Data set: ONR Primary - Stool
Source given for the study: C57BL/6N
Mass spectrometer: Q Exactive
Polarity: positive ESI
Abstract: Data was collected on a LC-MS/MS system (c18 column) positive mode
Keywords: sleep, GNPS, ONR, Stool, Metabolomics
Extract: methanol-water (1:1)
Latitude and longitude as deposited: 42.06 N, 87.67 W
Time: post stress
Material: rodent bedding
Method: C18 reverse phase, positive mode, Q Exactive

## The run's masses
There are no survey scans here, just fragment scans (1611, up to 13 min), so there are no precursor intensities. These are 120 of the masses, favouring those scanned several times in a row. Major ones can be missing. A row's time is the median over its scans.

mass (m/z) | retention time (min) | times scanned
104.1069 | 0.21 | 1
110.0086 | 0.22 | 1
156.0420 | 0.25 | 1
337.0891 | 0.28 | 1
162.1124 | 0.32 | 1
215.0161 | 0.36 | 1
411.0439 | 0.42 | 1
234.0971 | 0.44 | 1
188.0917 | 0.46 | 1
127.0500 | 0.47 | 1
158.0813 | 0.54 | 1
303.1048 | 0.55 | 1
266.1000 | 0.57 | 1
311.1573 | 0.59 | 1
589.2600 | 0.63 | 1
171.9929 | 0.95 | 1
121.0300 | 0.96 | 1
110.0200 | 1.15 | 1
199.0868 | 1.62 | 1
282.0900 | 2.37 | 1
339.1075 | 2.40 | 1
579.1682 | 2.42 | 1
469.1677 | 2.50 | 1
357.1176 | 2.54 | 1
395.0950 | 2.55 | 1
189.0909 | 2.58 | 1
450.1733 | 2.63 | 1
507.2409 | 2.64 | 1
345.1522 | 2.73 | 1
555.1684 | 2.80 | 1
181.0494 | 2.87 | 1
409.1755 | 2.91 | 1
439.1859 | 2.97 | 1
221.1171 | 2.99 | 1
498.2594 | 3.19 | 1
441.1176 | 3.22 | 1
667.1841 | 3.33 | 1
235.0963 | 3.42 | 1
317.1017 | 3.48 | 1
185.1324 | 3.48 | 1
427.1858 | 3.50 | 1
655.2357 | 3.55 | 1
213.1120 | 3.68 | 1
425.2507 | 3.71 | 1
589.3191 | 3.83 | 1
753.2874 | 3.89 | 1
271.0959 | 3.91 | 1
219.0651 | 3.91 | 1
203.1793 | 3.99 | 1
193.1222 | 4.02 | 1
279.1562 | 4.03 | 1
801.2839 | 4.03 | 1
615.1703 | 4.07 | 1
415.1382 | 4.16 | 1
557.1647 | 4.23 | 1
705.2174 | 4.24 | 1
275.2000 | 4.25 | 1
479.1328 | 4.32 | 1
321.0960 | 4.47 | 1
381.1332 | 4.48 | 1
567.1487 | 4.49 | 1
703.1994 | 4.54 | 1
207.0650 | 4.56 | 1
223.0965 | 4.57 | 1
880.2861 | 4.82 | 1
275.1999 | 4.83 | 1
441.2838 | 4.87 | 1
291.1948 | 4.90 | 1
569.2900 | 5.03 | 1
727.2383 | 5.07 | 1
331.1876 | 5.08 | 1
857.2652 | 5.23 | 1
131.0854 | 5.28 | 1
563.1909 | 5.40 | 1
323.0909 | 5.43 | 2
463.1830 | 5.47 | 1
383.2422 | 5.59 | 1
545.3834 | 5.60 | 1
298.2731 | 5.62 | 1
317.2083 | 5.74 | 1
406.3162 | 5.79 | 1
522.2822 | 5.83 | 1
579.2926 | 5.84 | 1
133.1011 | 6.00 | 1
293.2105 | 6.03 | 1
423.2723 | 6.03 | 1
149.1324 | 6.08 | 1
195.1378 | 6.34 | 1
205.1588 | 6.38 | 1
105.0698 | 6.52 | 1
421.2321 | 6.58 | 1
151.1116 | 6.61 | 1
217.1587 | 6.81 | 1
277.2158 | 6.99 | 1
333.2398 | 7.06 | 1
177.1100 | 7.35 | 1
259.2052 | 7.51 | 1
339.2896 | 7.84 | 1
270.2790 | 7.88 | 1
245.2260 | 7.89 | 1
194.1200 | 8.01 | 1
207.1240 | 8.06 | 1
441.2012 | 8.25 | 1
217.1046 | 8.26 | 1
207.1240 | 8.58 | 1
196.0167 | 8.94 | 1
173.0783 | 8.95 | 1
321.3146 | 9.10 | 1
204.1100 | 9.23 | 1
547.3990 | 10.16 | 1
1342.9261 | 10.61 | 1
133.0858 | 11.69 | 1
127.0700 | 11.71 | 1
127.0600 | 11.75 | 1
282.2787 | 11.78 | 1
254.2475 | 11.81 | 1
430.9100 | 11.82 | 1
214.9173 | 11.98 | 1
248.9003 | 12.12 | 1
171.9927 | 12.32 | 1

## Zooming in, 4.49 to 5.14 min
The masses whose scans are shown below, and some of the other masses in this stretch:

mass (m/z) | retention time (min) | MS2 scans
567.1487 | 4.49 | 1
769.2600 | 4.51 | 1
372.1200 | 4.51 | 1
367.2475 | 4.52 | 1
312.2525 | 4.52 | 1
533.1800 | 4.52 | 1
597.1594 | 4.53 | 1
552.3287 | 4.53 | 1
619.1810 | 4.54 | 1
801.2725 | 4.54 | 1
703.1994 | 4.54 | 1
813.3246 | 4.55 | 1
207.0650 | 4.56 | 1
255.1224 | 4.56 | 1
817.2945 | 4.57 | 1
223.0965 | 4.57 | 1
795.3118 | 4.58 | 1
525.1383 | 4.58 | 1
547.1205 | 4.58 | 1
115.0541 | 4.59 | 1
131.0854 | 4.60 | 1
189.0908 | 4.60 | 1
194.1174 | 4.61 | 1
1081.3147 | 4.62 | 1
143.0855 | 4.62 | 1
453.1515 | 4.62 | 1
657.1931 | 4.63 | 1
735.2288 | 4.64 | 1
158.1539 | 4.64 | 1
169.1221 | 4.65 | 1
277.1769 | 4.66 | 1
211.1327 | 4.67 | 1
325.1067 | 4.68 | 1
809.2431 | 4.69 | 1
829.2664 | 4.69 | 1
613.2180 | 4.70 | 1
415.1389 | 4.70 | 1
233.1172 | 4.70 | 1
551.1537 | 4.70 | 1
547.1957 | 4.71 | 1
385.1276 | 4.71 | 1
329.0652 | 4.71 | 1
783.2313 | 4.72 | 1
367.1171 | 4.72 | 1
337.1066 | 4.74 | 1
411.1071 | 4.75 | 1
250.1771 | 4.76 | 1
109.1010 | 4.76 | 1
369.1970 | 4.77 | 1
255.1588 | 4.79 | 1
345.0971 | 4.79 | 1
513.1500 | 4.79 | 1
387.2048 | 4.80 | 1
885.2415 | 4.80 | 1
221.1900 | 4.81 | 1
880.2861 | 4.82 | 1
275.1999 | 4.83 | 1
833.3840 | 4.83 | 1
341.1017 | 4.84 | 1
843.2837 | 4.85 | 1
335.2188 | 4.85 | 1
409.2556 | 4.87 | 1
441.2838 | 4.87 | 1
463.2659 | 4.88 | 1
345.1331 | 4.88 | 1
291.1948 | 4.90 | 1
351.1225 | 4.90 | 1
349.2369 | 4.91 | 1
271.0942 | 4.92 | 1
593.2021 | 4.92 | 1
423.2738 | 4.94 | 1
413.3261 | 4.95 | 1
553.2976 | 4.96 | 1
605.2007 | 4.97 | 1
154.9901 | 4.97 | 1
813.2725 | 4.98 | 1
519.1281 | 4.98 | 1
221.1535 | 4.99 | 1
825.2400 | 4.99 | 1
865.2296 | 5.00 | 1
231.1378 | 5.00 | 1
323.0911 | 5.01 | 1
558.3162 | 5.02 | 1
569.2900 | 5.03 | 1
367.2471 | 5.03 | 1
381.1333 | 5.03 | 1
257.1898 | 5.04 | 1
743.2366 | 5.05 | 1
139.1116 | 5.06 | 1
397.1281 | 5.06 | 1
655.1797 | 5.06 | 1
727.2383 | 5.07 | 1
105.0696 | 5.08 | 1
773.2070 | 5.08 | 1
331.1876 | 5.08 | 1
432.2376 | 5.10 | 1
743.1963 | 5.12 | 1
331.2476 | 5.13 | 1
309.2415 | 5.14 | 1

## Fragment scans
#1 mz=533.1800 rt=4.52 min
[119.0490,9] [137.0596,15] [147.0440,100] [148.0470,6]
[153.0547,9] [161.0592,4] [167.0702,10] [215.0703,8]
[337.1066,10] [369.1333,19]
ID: Ion C30H29O9+, likely [M+H]+ of C30H28O9; structure open.
Assigned peaks:
- 119.0490 C8H7O+
- 137.0596 C8H9O2+
- 147.0440 C9H7O2+
- 153.0547 C8H9O3+
- 161.0592 C10H9O2+
- 167.0702 C9H11O3+
- 215.0703 C13H11O3+
- 337.1066 C20H17O5+
- 369.1333 C21H21O6+

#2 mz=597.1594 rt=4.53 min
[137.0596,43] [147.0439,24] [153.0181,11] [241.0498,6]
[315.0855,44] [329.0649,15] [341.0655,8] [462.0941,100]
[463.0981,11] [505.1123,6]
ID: Best ion formula, uncertain: C30H29O13+.
Assigned peaks:
- 137.0596 C8H9O2+
- 147.0439 C9H7O2+
- 153.0181 C7H5O4+
- 241.0498 C14H9O4+
- 315.0855 C17H15O6+
- 329.0649 C17H13O7+
- 341.0655 C18H13O7+
- 462.0941 C25H18O9+•
- 505.1123 C27H21O10+

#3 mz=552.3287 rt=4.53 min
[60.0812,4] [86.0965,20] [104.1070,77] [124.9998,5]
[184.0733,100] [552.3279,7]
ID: Tentatively the lipid LPC 18:2;O2 (C26H50NO9P, [M+H]+).
Assigned peaks:
- 86.0965 C5H12N+
- 104.1070 C5H14NO+
- 124.9998 C2H6O4P+
- 184.0733 C5H15NO4P+
- 552.3279 C26H51NO9P+ (precursor)

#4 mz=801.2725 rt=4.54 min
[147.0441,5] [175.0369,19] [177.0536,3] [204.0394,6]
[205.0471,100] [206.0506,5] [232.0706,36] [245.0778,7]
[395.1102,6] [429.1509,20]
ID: Best ion formula, uncertain: C41H46NaO15+.
Assigned peaks:
- 147.0441 C9H7O2+
- 175.0369 C8H8NaO3+
- 205.0471 C9H10NaO4+
- 232.0706 C11H13NaO4+•
- 245.0778 C12H14NaO4+
- 395.1102 C20H20NaO7+
- 429.1509 C21H26NaO8+

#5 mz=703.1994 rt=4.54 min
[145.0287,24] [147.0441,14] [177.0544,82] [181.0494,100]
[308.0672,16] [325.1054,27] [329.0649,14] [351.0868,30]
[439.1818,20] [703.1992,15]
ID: Tentative formulas, best first: C29H39N2O16S+ 0.15.

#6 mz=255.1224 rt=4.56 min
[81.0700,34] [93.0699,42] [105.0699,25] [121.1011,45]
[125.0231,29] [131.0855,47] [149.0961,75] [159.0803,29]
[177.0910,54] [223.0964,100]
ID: Ion C13H19O5+, likely [M+H]+ of C13H18O5; structure open.
Ranked candidates for C13H18O5 [M+H]+:
- Arthrianhydride B, CCCCCCC1=C(CC(=O)OC)C(=O)OC1=O 0.24
- COC(=O)CCCCCCC1=C(C)C(=O)OC1=O (in silico) 0.03
- other 0.73
Assigned peaks:
- 81.0700 C6H9+
- 93.0699 C7H9+
- 105.0699 C8H9+
- 121.1011 C9H13+
- 125.0231 C6H5O3+
- 131.0855 C10H11+
- 149.0961 C10H13O+
- 159.0803 C11H11O+
- 177.0910 C11H13O2+
- 223.0964 C12H15O4+

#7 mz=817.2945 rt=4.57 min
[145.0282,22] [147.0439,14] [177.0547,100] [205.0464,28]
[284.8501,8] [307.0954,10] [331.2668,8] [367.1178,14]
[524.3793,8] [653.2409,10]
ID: Best ion formula, uncertain: C44H46N2NaO12+. Another ion of the same compound would help confirm this.
Assigned peaks:
- 145.0282 C9H5O2+
- 147.0439 C9H7O2+
- 177.0547 C10H9O3+
- 307.0954 C19H15O4+
- 367.1178 C21H19O6+

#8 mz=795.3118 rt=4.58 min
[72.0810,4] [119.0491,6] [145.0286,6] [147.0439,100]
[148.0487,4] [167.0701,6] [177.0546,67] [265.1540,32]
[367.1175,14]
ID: Best ion formula, uncertain: C44H47N2O12+.
Assigned peaks:
- 72.0810 C4H10N+
- 119.0491 C8H7O+
- 145.0286 C9H5O2+
- 147.0439 C9H7O2+
- 167.0701 C9H11O3+
- 177.0546 C10H9O3+
- 265.1540 C14H21N2O3+
- 367.1175 C21H19O6+

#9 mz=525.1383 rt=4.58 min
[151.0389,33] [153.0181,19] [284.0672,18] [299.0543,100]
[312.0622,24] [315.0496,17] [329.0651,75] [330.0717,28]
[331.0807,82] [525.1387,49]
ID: Ion C27H25O11+, likely [M+H]+ of C27H24O11; structure open.
Ranked candidates for C27H24O11 [M+H]+:
- COc1cc(C(=O)C(CO)Oc2c(OC)cc(-c3cc(=O)c4c(O)cc(O)cc4o3)cc2OC)ccc1O (in silico) 0.20
- other 0.80
Assigned peaks:
- 151.0389 C8H7O3+
- 153.0181 C7H5O4+
- 284.0672 C16H12O5+•
- 299.0543 C16H11O6+
- 312.0622 C17H12O6+•
- 315.0496 C16H11O7+
- 329.0651 C17H13O7+
- 331.0807 C17H15O7+
- 525.1387 C27H25O11+ (precursor)

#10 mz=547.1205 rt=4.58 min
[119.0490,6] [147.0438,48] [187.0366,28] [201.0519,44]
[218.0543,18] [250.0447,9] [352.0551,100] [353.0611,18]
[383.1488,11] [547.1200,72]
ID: Appears at about the same time as scan 9, and together they fit one molecule, C27H24O11, as [M+H]+ there and [M+Na]+ here. The ion is then C27H24NaO11+.
Assigned peaks:
- 119.0490 C8H7O+
- 147.0438 C9H7O2+
- 187.0366 C9H8NaO3+
- 201.0519 C10H10NaO3+
- 218.0543 C10H11NaO4+•
- 352.0551 C17H13NaO7+•
- 547.1200 C27H24NaO11+ (precursor)

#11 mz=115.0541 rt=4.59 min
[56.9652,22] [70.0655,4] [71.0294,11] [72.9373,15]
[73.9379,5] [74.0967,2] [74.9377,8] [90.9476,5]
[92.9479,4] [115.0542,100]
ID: No confident match or formula.

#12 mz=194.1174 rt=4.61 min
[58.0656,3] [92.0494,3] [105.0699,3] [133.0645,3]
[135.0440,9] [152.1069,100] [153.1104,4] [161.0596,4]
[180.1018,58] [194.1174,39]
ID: Tentatively fusaric acid methyl ester, CCCCc1ccc(C(=O)OC)nc1 (C11H15NO2, [M+H]+). Class: Pyridines and derivatives.
Ranked candidates for C11H15NO2 [M+H]+:
- fusaric acid methyl ester, CCCCc1ccc(C(=O)OC)nc1 0.54
- other 0.46
Assigned peaks:
- 135.0440 C8H7O2+
- 152.1069 C9H14NO+
- 180.1018 C10H14NO2+
- 194.1174 C11H16NO2+ (precursor)

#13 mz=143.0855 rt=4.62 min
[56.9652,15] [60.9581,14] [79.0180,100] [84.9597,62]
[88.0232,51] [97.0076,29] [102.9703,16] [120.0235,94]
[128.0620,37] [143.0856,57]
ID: The ion is C11H11+. Possibly formed in the source. Much of the strong signal is not assigned to this ion.

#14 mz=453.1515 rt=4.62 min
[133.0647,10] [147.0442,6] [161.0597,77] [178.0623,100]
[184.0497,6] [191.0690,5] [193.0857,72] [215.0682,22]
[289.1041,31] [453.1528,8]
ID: Ion C23H26NaO8+, likely [M+Na]+ of C23H26O8; structure open.
Ranked candidates for C23H26O8 [M+Na]+:
- COc1cc(C=CCOC(=O)C=Cc2ccc(O)cc2)cc(OC)c1OC(CO)CO (in silico) 0.14
- other 0.86
Assigned peaks:
- 133.0647 C9H9O+
- 147.0442 C9H7O2+
- 161.0597 C10H9O2+
- 178.0623 C10H10O3+•
- 193.0857 C11H13O3+
- 215.0682 C11H12NaO3+
- 289.1041 C14H18NaO5+
- 453.1528 C23H26NaO8+ (precursor)

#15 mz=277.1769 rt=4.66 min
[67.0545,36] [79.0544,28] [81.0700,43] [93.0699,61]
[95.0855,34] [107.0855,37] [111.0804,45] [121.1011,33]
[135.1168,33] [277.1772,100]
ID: Best ion formula, uncertain: C15H26NaO3+.
Assigned peaks:
- 67.0545 C5H7+
- 79.0544 C6H7+
- 81.0700 C6H9+
- 93.0699 C7H9+
- 95.0855 C7H11+
- 107.0855 C8H11+
- 111.0804 C7H11O+
- 121.1011 C9H13+
- 135.1168 C10H15+
- 277.1772 C15H26NaO3+ (precursor)

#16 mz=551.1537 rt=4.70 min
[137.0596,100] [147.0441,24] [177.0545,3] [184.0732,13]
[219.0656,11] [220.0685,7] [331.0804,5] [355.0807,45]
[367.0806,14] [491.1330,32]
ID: Ion C29H27O11+, likely [M+H]+ of C29H26O11; structure open.
Assigned peaks:
- 137.0596 C8H9O2+
- 147.0441 C9H7O2+
- 219.0656 C12H11O4+
- 331.0804 C17H15O7+
- 355.0807 C19H15O7+
- 367.0806 C20H15O7+
- 491.1330 C27H23O9+

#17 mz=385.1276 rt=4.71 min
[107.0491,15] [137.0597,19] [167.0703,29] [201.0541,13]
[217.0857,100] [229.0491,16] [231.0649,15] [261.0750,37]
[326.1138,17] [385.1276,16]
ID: Ion C21H21O7+, likely [M+H]+ of C21H20O7; structure open.
Assigned peaks:
- 107.0491 C7H7O+
- 137.0597 C8H9O2+
- 167.0703 C9H11O3+
- 201.0541 C12H9O3+
- 217.0857 C13H13O3+
- 229.0491 C13H9O4+
- 231.0649 C13H11O4+
- 261.0750 C14H13O5+
- 326.1138 C19H18O5+•
- 385.1276 C21H21O7+ (precursor)

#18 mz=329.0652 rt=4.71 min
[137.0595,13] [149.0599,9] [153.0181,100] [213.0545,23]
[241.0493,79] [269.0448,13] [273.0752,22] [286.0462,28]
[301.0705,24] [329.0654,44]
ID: The ion is C17H13O7+.
Assigned peaks:
- 149.0599 C9H9O2+
- 153.0181 C7H5O4+
- 213.0545 C13H9O3+
- 241.0493 C14H9O4+
- 269.0448 C15H9O5+
- 273.0752 C15H13O5+
- 286.0462 C15H10O6+•
- 301.0705 C16H13O6+
- 329.0654 C17H13O7+ (precursor)

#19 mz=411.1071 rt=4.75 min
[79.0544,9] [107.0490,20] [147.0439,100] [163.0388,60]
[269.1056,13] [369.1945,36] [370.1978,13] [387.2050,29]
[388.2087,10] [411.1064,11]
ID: Best ion formula, uncertain: C22H19O8+.
Assigned peaks:
- 79.0544 C6H7+
- 107.0490 C7H7O+
- 147.0439 C9H7O2+
- 163.0388 C9H7O3+
- 411.1064 C22H19O8+ (precursor)

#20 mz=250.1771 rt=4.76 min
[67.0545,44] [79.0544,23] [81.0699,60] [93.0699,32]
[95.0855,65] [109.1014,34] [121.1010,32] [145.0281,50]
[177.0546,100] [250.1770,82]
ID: Best ion formula, uncertain: C13H25NNaO2+. Another ion of the same compound would help confirm this.
Assigned peaks:
- 67.0545 C5H7+
- 79.0544 C6H7+
- 81.0699 C6H9+
- 93.0699 C7H9+
- 95.0855 C7H11+
- 109.1014 C8H13+
- 121.1010 C9H13+
- 250.1770 C13H25NNaO2+ (precursor)

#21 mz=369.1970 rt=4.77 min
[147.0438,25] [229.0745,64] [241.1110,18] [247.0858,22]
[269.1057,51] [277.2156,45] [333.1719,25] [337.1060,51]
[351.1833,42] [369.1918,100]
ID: Not annotated.

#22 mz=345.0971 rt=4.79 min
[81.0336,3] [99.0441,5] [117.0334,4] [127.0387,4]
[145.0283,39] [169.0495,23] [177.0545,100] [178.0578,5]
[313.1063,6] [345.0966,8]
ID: Best ion formula, uncertain: C18H17O7+.
Ranked candidates for C18H16O7 [M+H]+:
- COc1cc(C=CC(=O)Oc2ccc(C(=O)O)cc2OC)ccc1O 0.24
- COC(=O)c1ccc(OC(=O)C=Cc2ccc(O)c(OC)c2)c(O)c1 0.12
- other 0.64
Assigned peaks:
- 99.0441 C5H7O2+
- 127.0387 C6H7O3+
- 145.0283 C9H5O2+
- 169.0495 C8H9O4+
- 177.0545 C10H9O3+
- 345.0966 C18H17O7+ (precursor)

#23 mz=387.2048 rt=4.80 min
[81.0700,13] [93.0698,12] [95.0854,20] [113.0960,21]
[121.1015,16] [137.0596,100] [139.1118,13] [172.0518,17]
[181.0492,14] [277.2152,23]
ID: Low-mass fragments fit 139.1118 C9H15O+, 121.1015 C9H13+, 113.0960 C7H13O+, 95.0854 C7H11+, 93.0698 C7H9+, 81.0700 C6H9+.

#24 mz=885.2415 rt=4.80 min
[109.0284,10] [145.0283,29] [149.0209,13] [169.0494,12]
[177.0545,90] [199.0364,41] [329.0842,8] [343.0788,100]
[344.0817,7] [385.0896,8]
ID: Tentatively COc1cc(C=CC(=O)OCC2OC(COC(C)=O)(OC3OC(COC(C)=O)C(O)C(OC(C)=O)C3OC(C)=O)C(OC(=O)C=Cc3ccc(O)c(OC)c3)C2O)ccc1O or a related isomer (C40H46O21, [M+Na]+). Class: Carboxylic acids and derivatives.
Assigned peaks:
- 109.0284 C6H5O2+
- 145.0283 C9H5O2+
- 149.0209 C6H6NaO3+
- 169.0494 C8H9O4+
- 177.0545 C10H9O3+
- 199.0364 C10H8NaO3+
- 329.0842 C12H18NaO9+
- 343.0788 C16H16NaO7+
- 385.0896 C18H18NaO8+

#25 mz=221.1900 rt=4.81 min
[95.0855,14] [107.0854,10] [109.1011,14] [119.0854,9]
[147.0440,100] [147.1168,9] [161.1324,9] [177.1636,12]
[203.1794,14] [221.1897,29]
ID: The ion is C15H25O+.

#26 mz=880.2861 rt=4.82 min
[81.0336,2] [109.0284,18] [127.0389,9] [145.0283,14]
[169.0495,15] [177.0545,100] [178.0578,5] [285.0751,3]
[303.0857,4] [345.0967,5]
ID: Elutes with scan 24, and the two masses fit one molecule, C40H46O21, as [M+Na]+ there and [M+NH4]+ here. Tentatively COc1cc(C=CC(=O)OCC2OC(COC(C)=O)(OC3OC(COC(C)=O)C(O)C(OC(C)=O)C3OC(C)=O)C(OC(=O)C=Cc3ccc(O)c(OC)c3)C2O)ccc1O or a related isomer (C40H46O21, [M+NH4]+). Class: Carboxylic acids and derivatives.
Assigned peaks:
- 109.0284 C6H5O2+
- 127.0389 C6H7O3+
- 145.0283 C9H5O2+
- 169.0495 C8H9O4+
- 177.0545 C10H9O3+
- 303.0857 C16H15O6+
- 345.0967 C18H17O7+

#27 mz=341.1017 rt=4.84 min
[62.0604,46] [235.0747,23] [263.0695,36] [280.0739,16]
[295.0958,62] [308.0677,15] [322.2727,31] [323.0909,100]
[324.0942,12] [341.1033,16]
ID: Ion C19H17O6+, likely [M+H]+ of C19H16O6; structure open.
Ranked candidates for C19H16O6 [M+H]+:
- COc1cc(-c2c(O)c(C=O)cc3ccc(O)c(OC)c23)ccc1O 0.07
- COc1cc(-c2cc3cc(C=CC(=O)O)cc(OC)c3o2)ccc1O 0.05
- COc1ccc(-c2cc3cc(C=CC(=O)O)cc(OC)c3o2)cc1O 0.03
- other 0.85
Assigned peaks:
- 235.0747 C16H11O2+
- 263.0695 C17H11O3+
- 280.0739 C17H12O4+•
- 295.0958 C18H15O4+
- 308.0677 C18H12O5+•
- 323.0909 C19H15O5+
- 341.1033 C19H17O6+ (precursor)

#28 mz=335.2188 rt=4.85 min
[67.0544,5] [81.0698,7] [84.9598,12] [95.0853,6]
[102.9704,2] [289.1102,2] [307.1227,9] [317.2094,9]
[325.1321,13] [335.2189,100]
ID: Ion C18H32NaO4+, likely [M+Na]+ of C18H32O4; structure open.

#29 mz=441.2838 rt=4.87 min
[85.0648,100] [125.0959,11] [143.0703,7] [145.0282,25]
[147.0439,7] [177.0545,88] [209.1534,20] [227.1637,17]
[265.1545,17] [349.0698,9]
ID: Best ion formula, uncertain: C24H41O7+. Another ion of the same compound would help confirm this.
Assigned peaks:
- 85.0648 C5H9O+
- 125.0959 C8H13O+
- 143.0703 C7H11O3+
- 145.0282 C9H5O2+
- 147.0439 C9H7O2+
- 177.0545 C10H9O3+
- 209.1534 C13H21O2+
- 227.1637 C13H23O3+

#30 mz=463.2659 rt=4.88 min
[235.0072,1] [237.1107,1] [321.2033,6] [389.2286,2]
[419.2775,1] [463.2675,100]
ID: The ion is C24H40NaO7+.
Assigned peaks:
- 321.2033 C17H30NaO4+
- 389.2286 C21H34NaO5+
- 419.2775 C23H40NaO5+
- 463.2675 C24H40NaO7+ (precursor)

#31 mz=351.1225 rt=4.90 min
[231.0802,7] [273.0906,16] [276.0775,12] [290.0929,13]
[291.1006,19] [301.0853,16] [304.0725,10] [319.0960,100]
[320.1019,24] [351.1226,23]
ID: The ion is C21H19O5+.
Assigned peaks:
- 231.0802 C17H11O+
- 273.0906 C19H13O2+
- 276.0775 C18H12O3+•
- 290.0929 C19H14O3+•
- 291.1006 C19H15O3+
- 301.0853 C20H13O3+
- 319.0960 C20H15O4+
- 351.1226 C21H19O5+ (precursor)

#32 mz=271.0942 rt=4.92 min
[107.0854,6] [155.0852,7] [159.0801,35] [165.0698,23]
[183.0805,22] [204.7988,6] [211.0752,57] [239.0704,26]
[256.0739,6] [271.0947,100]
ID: Low-mass fragments fit 155.0852 C12H11+, 107.0854 C8H11+.

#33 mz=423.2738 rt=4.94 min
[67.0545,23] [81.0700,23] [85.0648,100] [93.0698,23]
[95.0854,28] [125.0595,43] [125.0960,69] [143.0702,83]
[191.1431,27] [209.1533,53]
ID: Best ion formula, uncertain: C24H39O6+.
Assigned peaks:
- 67.0545 C5H7+
- 81.0700 C6H9+
- 85.0648 C5H9O+
- 93.0698 C7H9+
- 95.0854 C7H11+
- 125.0595 C7H9O2+
- 125.0960 C8H13O+
- 143.0702 C7H11O3+
- 191.1431 C13H19O+
- 209.1533 C13H21O2+

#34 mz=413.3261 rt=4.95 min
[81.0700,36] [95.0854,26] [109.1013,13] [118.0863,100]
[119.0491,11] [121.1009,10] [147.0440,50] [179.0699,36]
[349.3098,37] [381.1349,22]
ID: Losses from the precursor: CH2O2 + H2O to 349.3098. Low-mass fragments fit 121.1009 C9H13+, 118.0863 C5H12NO2+, 109.1013 C8H13+, 95.0854 C7H11+, 81.0700 C6H9+.

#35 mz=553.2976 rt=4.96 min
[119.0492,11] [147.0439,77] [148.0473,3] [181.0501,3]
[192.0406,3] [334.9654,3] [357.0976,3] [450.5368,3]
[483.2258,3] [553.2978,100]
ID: Not annotated.

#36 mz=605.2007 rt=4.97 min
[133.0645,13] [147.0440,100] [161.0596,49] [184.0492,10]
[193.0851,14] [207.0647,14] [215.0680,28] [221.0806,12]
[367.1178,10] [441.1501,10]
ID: Best ion formula, uncertain: C33H33O11+.
Assigned peaks:
- 133.0645 C9H9O+
- 147.0440 C9H7O2+
- 161.0596 C10H9O2+
- 193.0851 C11H13O3+
- 207.0647 C11H11O4+
- 221.0806 C12H13O4+
- 367.1178 C21H19O6+

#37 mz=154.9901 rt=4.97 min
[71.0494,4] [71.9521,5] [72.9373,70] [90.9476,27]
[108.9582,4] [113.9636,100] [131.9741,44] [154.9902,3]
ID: Likely inorganic or metal-containing ion.

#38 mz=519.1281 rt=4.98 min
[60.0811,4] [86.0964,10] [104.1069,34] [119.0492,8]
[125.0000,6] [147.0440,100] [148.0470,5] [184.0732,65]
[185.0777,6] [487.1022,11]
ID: Losses from the precursor: CH4O to 487.1022. Low-mass fragments fit 104.1069 C5H14NO+, 86.0964 C5H12N+.

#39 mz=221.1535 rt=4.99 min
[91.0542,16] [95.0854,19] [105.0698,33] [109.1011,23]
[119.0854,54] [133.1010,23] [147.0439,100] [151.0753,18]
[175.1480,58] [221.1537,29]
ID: The ion is C14H21O2+.
Assigned peaks:
- 91.0542 C7H7+
- 95.0854 C7H11+
- 105.0698 C8H9+
- 109.1011 C8H13+
- 119.0854 C9H11+
- 133.1010 C10H13+
- 151.0753 C9H11O2+
- 175.1480 C13H19+
- 221.1537 C14H21O2+ (precursor)

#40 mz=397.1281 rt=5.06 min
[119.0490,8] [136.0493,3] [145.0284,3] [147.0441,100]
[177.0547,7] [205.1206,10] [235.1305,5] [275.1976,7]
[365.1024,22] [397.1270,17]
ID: The ion is C22H21O7+.
Assigned peaks:
- 119.0490 C8H7O+
- 147.0441 C9H7O2+
- 177.0547 C10H9O3+
- 365.1024 C21H17O6+
- 397.1270 C22H21O7+ (precursor)

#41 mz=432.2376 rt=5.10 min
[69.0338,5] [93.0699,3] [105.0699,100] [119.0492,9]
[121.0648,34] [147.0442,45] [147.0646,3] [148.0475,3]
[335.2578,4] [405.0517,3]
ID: Ion C24H34NO6+, likely [M+NH4]+ of C24H30O6; structure open.
Assigned peaks:
- 69.0338 C4H5O+
- 105.0699 C8H9+
- 119.0492 C8H7O+
- 121.0648 C8H9O+
- 147.0442 C9H7O2+

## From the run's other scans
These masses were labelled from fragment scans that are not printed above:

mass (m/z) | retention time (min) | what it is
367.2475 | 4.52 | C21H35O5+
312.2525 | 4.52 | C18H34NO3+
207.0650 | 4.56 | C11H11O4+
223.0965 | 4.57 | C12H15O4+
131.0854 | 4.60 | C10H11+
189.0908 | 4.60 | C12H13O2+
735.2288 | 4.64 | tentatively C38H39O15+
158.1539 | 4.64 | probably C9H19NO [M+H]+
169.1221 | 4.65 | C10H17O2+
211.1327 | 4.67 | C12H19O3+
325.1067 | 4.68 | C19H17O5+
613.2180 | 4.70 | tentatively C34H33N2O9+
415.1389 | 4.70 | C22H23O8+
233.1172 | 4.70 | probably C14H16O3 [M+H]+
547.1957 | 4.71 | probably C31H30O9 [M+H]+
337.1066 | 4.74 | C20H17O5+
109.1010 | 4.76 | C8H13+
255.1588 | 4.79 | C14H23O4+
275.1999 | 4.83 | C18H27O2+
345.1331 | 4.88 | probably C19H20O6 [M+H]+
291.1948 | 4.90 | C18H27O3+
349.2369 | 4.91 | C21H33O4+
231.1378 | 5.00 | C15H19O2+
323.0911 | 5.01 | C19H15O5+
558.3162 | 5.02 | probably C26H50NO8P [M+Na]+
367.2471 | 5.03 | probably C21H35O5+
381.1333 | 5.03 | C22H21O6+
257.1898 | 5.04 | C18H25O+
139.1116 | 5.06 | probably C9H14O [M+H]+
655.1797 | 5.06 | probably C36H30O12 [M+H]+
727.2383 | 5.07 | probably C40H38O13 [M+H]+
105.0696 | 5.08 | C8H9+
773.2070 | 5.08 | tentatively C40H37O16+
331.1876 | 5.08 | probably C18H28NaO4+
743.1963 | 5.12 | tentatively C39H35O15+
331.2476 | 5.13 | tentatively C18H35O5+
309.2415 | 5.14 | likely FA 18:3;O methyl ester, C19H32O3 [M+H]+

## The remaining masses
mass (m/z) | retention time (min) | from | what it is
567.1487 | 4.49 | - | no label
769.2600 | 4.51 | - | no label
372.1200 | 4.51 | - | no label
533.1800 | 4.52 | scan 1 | probably C30H28O9 [M+H]+
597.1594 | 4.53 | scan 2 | tentatively C30H29O13+
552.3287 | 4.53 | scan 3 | tentatively LPC 18:2;O2, C26H50NO9P [M+H]+
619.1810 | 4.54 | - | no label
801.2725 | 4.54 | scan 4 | tentatively C41H46NaO15+
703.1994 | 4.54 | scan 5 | no label
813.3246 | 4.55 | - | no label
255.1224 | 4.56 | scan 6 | probably C13H18O5 [M+H]+
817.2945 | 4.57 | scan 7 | tentatively C44H46N2NaO12+
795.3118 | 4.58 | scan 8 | tentatively C44H47N2O12+
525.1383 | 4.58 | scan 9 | probably C27H24O11 [M+H]+
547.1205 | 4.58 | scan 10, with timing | probably [M+Na]+ of the molecule that gives 525.1383 (C27H24O11)
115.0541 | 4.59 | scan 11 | no label
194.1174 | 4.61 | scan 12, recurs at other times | tentatively fusaric acid methyl ester, C11H15NO2 [M+H]+ (perhaps background, or a peak's tail)
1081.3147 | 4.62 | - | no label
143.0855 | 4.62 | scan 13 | probably C11H11+ (the spectrum may be mixed)
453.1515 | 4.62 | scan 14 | probably C23H26O8 [M+Na]+
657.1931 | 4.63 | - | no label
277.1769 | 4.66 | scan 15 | tentatively C15H26NaO3+
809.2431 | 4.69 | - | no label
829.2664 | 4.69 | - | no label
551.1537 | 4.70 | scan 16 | probably C29H26O11 [M+H]+
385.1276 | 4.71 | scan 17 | probably C21H20O7 [M+H]+
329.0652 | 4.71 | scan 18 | C17H13O7+
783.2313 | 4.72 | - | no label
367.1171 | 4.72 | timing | probably [M+H-H2O]+ of the molecule that gives 385.1276 (C21H20O7)
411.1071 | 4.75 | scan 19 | tentatively C22H19O8+
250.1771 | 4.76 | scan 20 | tentatively C13H25NNaO2+
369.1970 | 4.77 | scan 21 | no label
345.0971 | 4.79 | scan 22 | tentatively C18H17O7+
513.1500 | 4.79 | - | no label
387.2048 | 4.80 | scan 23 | no label
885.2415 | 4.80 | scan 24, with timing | probably [M+Na]+ of the molecule that gives 880.2861 (C40H46O21)
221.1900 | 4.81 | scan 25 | probably C15H25O+
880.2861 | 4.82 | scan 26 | tentatively COc1cc(C=CC(=O)OCC2OC(COC(C)=O)(OC3OC(COC(C)=O)C(O)C(OC(C)=O)C3OC(C)=O)C(OC(=O)C=Cc3ccc(O)c(OC)c3)C2O)ccc1O or an isomer, C40H46O21 [M+NH4]+
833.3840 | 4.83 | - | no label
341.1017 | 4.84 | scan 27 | probably C19H16O6 [M+H]+
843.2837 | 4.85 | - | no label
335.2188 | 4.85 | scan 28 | probably C18H32O4 [M+Na]+
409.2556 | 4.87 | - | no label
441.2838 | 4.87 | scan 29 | tentatively C24H41O7+
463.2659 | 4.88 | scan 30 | C24H40NaO7+
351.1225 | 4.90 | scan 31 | C21H19O5+
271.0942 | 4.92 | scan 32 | no label
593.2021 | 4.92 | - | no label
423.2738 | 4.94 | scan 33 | tentatively C24H39O6+
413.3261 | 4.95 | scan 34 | no label
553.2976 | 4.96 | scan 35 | no label
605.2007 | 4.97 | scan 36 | tentatively C33H33O11+
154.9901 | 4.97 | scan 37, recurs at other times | probably an inorganic or metal-containing ion (perhaps background, or a peak's tail)
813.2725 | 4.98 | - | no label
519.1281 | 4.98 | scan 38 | no label
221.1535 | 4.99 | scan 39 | C14H21O2+
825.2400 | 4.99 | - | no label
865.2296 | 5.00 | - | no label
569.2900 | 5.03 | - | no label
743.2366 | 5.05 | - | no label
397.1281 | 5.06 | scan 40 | C22H21O7+
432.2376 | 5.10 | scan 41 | probably C24H30O6 [M+NH4]+

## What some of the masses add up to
- At 4.58 min, 2 masses probably come from one molecule, C27H24O11: 525.1383 [M+H]+ and 547.1205 [M+Na]+.
- At 4.71 min, 2 masses probably come from one molecule, C21H20O7: 385.1276 [M+H]+ and 367.1171 [M+H-H2O]+.
- At 4.82 min, 2 masses probably come from one molecule, tentatively COc1cc(C=CC(=O)OCC2OC(COC(C)=O)(OC3OC(COC(C)=O)C(O)C(OC(C)=O)C3OC(C)=O)C(OC(=O)C=Cc3ccc(O)c(OC)c3)C2O)ccc1O or an isomer (C40H46O21): 880.2861 [M+NH4]+ and 885.2415 [M+Na]+.